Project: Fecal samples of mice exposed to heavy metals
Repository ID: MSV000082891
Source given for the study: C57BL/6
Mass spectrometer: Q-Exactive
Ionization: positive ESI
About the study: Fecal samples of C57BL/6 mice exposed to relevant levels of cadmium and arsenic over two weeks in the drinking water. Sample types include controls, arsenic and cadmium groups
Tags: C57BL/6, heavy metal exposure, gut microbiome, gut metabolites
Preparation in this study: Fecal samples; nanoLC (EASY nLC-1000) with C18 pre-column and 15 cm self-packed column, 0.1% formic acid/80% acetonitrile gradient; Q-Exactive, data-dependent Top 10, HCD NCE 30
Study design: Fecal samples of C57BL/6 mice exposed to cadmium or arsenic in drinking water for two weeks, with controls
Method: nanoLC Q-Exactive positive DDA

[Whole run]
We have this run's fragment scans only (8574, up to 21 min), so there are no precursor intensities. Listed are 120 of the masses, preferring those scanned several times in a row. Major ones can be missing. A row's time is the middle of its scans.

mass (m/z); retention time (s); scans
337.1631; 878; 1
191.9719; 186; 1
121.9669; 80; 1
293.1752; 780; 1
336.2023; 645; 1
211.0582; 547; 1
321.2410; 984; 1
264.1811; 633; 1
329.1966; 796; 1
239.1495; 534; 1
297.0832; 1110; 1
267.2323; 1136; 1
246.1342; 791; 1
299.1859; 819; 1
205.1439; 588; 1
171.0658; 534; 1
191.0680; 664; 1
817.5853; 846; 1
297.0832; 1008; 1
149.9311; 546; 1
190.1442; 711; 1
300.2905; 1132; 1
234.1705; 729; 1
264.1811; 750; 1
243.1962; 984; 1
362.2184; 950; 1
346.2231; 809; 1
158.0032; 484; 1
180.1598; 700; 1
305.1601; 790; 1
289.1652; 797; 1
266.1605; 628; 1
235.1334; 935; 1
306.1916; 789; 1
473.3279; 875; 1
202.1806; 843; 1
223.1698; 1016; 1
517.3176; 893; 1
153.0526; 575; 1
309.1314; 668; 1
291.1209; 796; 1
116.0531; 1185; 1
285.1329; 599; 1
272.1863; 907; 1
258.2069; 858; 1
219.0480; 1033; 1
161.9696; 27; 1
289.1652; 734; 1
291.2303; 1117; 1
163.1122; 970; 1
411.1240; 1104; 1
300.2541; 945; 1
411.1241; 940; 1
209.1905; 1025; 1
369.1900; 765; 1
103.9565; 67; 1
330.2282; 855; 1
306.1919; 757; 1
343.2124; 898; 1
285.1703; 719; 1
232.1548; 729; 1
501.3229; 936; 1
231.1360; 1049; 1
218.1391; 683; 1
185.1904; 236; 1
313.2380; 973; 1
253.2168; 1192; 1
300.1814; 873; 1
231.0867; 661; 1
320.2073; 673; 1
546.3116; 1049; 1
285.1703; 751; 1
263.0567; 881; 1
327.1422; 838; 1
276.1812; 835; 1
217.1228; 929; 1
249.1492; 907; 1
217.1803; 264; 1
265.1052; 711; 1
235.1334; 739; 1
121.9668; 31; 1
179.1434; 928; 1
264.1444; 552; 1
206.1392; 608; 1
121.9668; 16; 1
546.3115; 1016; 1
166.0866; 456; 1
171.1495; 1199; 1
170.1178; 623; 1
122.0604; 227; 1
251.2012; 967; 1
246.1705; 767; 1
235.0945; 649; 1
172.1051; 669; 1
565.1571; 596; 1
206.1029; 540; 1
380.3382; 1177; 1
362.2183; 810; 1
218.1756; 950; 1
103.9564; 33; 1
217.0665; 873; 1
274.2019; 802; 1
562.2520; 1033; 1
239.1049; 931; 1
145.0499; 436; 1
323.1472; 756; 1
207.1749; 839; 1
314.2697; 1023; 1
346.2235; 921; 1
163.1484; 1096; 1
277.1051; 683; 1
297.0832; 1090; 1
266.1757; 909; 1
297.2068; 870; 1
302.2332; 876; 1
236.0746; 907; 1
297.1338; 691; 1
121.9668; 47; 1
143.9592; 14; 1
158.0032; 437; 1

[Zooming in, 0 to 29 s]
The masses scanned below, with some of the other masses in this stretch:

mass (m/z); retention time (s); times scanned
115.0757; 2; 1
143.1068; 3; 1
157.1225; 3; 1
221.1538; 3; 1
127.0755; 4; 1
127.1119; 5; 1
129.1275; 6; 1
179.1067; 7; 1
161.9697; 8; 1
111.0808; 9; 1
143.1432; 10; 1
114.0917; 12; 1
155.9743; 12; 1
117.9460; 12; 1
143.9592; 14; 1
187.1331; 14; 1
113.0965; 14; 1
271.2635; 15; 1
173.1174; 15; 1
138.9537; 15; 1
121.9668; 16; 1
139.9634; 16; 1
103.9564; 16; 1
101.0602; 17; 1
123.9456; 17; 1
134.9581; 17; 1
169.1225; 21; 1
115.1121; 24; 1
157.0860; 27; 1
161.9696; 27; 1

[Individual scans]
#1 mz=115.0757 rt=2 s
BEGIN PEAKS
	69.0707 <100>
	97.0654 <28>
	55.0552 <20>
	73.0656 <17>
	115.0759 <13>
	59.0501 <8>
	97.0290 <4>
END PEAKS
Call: Assigned product ions: 97.0654 C6H9O+, 69.0707 C5H9+, 55.0552 C4H7+. Ion C6H11O2+, likely [M+H]+ of C6H10O2; structure open. Estimated probability 0.99.

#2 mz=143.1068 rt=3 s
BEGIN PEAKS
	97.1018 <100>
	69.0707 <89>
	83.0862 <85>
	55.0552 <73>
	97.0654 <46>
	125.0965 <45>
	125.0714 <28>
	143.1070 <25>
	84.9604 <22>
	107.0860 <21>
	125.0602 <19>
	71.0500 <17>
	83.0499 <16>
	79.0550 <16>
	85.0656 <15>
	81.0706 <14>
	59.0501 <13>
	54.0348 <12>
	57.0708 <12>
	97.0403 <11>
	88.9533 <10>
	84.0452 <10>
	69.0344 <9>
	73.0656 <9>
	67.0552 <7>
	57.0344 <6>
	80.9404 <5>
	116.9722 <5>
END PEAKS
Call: Ion C8H15O2+, likely [M+H]+ of C8H14O2; structure open. Estimated probability 0.84.

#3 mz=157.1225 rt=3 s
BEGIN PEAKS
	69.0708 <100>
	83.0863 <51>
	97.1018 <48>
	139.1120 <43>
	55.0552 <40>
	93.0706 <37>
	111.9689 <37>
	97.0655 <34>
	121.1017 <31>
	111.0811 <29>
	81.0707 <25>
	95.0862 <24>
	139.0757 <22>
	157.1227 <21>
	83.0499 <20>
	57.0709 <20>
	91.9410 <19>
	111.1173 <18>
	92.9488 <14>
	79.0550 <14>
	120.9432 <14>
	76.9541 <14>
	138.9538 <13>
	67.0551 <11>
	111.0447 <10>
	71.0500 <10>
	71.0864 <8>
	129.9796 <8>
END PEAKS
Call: Ion C9H17O2+, likely [M+H]+ of C9H16O2; structure open. Estimated probability 0.99.
Candidates for C9H16O2 [M+H]+, with the chance of each: Hept-trans-2-en-1-yl acetate, CCCCC=CCOC(C)=O: 6%; hex-2-en-1-yl propanoate, CCCC=CCOC(=O)CC: 5%; Delta-nonalactone, CCCCC1CCCC(=O)O1: 5%; Allyl hexanoate, C=CCOC(=O)CCCCC: 3%; something else: 81%

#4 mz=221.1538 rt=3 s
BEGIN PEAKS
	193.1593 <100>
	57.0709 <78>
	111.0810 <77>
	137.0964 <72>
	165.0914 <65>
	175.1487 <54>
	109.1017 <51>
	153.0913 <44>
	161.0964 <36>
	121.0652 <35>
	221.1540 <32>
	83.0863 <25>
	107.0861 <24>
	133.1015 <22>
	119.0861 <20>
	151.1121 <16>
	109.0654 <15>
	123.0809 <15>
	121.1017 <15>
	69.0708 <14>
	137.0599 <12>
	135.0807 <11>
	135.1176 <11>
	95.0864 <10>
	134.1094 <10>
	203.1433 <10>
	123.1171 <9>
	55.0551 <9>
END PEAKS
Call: Ion formula C14H21O2+; adduct and structure open. Estimated probability 1.00.

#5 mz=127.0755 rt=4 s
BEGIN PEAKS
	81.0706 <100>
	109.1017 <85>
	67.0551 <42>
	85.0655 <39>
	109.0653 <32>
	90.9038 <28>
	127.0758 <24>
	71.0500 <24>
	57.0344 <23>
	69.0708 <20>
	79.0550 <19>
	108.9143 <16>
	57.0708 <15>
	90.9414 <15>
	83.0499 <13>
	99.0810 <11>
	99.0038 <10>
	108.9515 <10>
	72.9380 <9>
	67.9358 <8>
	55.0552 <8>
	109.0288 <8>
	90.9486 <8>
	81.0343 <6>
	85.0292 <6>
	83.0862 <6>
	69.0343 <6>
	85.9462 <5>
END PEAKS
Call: Ion formula C7H11O2+; adduct and structure open. Estimated probability 1.00.

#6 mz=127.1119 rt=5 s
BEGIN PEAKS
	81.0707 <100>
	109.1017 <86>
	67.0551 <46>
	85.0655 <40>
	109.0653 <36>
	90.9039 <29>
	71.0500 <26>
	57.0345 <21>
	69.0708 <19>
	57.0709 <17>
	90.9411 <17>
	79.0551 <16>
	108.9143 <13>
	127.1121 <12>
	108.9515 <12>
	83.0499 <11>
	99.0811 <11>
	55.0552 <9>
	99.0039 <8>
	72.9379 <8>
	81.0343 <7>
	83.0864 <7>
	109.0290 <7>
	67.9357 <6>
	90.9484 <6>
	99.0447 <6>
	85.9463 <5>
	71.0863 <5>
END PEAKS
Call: Ion formula C8H15O+; adduct and structure open. Estimated probability 1.00.

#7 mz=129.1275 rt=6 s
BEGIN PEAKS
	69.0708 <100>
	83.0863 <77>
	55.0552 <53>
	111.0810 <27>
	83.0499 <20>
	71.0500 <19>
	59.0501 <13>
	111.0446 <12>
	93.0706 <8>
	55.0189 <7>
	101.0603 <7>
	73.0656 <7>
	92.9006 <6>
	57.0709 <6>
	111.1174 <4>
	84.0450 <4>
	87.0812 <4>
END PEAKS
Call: Ion C8H17O+, likely [M+H]+ of C8H16O; structure open. Estimated probability 0.96.
Candidates for C8H16O [M+H]+, with the chance of each: 1-Octen-3-ol, C=CC(O)CCCCC: 11%; 3,4-dimethylhexanal, CCC(C)C(C)CC=O: 3%; something else: 86%

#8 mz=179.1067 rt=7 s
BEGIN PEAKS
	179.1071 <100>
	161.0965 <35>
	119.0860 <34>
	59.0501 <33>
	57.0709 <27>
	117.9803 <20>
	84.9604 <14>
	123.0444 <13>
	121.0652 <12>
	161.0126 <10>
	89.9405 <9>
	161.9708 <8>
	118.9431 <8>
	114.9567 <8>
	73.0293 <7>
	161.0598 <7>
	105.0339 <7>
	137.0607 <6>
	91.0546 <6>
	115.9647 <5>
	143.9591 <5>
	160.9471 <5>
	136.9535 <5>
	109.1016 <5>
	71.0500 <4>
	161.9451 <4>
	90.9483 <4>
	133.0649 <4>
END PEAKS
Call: Fragment formulas: 161.0965 C11H13O+, 119.0860 C9H11+, 59.0501 C3H7O+. Ion C11H15O2+, likely [M+H]+ of C11H14O2; structure open. Estimated probability 0.93.
Candidates for C11H14O2 [M+H]+, with the chance of each: 4-tert-Butylbenzoic acid, CC(C)(C)c1ccc(C(=O)O)cc1: 9%; 1-[4-(2-hydroxypropan-2-yl)phenyl]ethanone, CC(=O)c1ccc(C(C)(C)O)cc1: 3%; 2-tert-butylbenzoic acid, CC(C)(C)c1ccccc1C(=O)O: 3%; something else: 85%

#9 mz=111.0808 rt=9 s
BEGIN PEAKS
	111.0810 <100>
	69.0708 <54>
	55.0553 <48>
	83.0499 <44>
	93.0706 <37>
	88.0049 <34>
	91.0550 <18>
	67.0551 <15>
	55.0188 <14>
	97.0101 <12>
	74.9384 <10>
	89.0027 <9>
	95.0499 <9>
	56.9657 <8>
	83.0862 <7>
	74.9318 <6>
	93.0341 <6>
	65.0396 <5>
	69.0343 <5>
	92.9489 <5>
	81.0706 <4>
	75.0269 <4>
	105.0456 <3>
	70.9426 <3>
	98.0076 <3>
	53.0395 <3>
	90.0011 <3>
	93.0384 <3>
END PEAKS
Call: Ion formula C7H11O+; adduct and structure open. Estimated probability 0.93.

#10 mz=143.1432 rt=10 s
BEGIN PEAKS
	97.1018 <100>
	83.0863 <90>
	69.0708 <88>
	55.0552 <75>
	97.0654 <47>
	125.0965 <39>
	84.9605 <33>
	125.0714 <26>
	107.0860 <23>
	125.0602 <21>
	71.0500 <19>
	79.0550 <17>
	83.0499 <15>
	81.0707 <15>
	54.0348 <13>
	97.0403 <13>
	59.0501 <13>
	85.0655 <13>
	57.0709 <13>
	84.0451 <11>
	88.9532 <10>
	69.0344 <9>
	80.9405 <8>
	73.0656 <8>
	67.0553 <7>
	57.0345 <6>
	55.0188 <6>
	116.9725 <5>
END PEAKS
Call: Ion C9H19O+, likely [M+H]+ of C9H18O; structure open. Estimated probability 0.99.

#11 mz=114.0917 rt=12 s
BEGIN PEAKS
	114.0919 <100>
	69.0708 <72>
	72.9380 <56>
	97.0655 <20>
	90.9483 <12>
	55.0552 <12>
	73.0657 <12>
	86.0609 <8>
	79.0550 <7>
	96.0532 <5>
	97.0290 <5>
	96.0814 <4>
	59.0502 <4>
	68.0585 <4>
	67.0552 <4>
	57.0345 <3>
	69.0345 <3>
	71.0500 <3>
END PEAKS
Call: Ion formula C6H12NO+; adduct and structure open. Estimated probability 1.00.

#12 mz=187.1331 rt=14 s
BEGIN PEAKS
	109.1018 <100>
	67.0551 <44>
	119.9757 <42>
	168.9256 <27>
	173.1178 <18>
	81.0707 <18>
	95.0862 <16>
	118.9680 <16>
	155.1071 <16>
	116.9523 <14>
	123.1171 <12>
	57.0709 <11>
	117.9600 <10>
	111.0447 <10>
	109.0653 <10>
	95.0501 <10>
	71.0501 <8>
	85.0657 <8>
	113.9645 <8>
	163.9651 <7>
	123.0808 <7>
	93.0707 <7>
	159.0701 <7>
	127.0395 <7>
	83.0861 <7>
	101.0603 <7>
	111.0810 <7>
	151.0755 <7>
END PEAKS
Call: Ion C10H19O3+, likely [M+H]+ of C10H18O3; structure open. Estimated probability 0.98.

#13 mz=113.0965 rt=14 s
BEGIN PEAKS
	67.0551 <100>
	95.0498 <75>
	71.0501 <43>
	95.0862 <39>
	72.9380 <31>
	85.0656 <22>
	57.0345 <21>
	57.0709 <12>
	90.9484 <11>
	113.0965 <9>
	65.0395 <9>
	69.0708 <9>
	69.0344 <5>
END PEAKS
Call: Ion formula C7H13O+; adduct and structure open. Estimated probability 1.00.

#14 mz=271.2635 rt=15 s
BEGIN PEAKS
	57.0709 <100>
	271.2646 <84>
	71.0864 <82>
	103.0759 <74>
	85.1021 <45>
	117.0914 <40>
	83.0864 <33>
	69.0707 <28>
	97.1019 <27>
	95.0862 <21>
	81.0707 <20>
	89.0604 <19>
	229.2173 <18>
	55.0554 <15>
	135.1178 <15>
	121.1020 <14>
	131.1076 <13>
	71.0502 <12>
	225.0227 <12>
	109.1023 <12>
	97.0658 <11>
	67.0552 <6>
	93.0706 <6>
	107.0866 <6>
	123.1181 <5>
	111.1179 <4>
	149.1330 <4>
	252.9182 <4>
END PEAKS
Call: Ion C17H35O2+, likely [M+H]+ of C17H34O2; structure open. Estimated probability 0.98.
Candidates for C17H34O2 [M+H]+, with the chance of each: Methyl hexadecanoate, CCCCCCCCCCCCCCCC(=O)OC: 38%; something else: 62%

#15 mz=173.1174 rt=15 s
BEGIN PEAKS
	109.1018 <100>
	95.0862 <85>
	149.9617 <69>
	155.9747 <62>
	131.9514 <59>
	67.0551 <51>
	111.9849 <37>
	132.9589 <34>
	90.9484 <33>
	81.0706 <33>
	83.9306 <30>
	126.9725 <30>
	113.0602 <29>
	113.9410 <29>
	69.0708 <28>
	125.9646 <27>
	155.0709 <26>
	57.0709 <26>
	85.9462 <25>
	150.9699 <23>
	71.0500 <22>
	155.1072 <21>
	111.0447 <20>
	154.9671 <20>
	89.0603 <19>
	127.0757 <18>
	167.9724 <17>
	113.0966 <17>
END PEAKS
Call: Peaks explained: 109.1018 C8H13+, 95.0862 C7H11+. Ion C9H17O3+, likely [M+H]+ of C9H16O3; structure open. Estimated probability 0.97.

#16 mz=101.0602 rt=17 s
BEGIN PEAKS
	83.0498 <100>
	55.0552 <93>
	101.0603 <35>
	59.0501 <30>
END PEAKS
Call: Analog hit: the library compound | Cc1cc(O)c(C)o1 | [M+H]+ | delta -12.0000 | -C. Likely C5H8O2, observed as [M+H]+. The scaffold is a hypothesis.

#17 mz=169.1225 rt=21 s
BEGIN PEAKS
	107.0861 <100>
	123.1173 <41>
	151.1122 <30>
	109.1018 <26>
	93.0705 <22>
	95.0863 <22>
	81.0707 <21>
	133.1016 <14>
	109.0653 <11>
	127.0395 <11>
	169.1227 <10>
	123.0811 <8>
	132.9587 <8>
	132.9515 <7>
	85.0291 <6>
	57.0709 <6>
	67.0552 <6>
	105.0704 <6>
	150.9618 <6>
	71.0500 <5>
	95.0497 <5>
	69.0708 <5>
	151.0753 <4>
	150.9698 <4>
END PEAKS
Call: Assigned product ions: 151.1122 C10H15O+, 123.1173 C9H15+, 107.0861 C8H11+. Ion C10H17O2+, likely [M+H]+ of C10H16O2; structure open. Estimated probability 0.98.

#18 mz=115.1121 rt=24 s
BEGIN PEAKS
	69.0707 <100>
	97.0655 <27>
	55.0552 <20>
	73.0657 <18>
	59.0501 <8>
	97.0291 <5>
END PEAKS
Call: Peaks explained: 73.0657 C4H9O+, 69.0707 C5H9+, 59.0501 C3H7O+, 55.0552 C4H7+. Ion C7H15O+, likely [M+H]+ of C7H14O; structure open. Estimated probability 0.94.

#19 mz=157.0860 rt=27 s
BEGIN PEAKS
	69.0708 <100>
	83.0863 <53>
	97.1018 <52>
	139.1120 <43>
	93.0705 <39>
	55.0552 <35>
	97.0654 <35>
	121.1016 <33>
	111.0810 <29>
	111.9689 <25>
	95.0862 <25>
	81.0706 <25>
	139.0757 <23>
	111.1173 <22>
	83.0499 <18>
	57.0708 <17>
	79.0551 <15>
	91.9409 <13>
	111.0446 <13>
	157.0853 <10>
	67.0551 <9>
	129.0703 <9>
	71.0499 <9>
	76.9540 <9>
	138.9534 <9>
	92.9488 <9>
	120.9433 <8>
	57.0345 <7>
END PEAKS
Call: Ion formula C8H13O3+; adduct and structure open. Estimated probability 1.00.

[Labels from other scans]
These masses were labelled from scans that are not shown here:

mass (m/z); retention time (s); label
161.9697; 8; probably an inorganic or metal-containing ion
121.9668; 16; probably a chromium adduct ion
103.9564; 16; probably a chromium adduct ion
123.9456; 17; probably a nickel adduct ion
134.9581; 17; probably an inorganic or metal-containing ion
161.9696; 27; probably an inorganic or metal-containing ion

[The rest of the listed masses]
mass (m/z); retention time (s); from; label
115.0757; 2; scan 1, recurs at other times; probably C6H10O2 [M+H]+ (perhaps background, or a peak's tail)
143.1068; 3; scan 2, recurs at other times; probably C8H14O2 [M+H]+ (perhaps background, or a peak's tail)
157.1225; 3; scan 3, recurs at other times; probably C9H16O2 [M+H]+ (perhaps background, or a peak's tail)
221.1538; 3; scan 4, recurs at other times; C14H21O2+ (perhaps background, or a peak's tail)
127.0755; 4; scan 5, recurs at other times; C7H11O2+ (perhaps background, or a peak's tail)
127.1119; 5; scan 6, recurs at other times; C8H15O+ (perhaps background, or a peak's tail)
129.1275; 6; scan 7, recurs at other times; probably C8H16O [M+H]+ (perhaps background, or a peak's tail)
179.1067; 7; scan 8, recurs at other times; probably C11H14O2 [M+H]+ (perhaps background, or a peak's tail)
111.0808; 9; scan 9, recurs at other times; C7H11O+ (perhaps background, or a peak's tail)
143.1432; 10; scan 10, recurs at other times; probably C9H18O [M+H]+ (perhaps background, or a peak's tail)
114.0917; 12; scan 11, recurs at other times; C6H12NO+ (perhaps background, or a peak's tail)
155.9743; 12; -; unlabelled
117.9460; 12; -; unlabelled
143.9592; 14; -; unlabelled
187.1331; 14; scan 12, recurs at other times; probably C10H18O3 [M+H]+ (perhaps background, or a peak's tail)
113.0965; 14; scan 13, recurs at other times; C7H13O+ (perhaps background, or a peak's tail)
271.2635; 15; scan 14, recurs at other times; probably C17H34O2 [M+H]+ (perhaps background, or a peak's tail)
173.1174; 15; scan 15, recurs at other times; probably C9H16O3 [M+H]+ (perhaps background, or a peak's tail)
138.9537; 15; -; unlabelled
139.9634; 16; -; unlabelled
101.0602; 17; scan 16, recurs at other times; probably C5H8O2 [M+H]+ (perhaps background, or a peak's tail)
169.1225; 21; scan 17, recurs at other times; probably C10H16O2 [M+H]+ (perhaps background, or a peak's tail)
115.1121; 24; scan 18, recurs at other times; probably C7H14O [M+H]+ (perhaps background, or a peak's tail)
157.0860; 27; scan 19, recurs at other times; C8H13O3+ (perhaps background, or a peak's tail)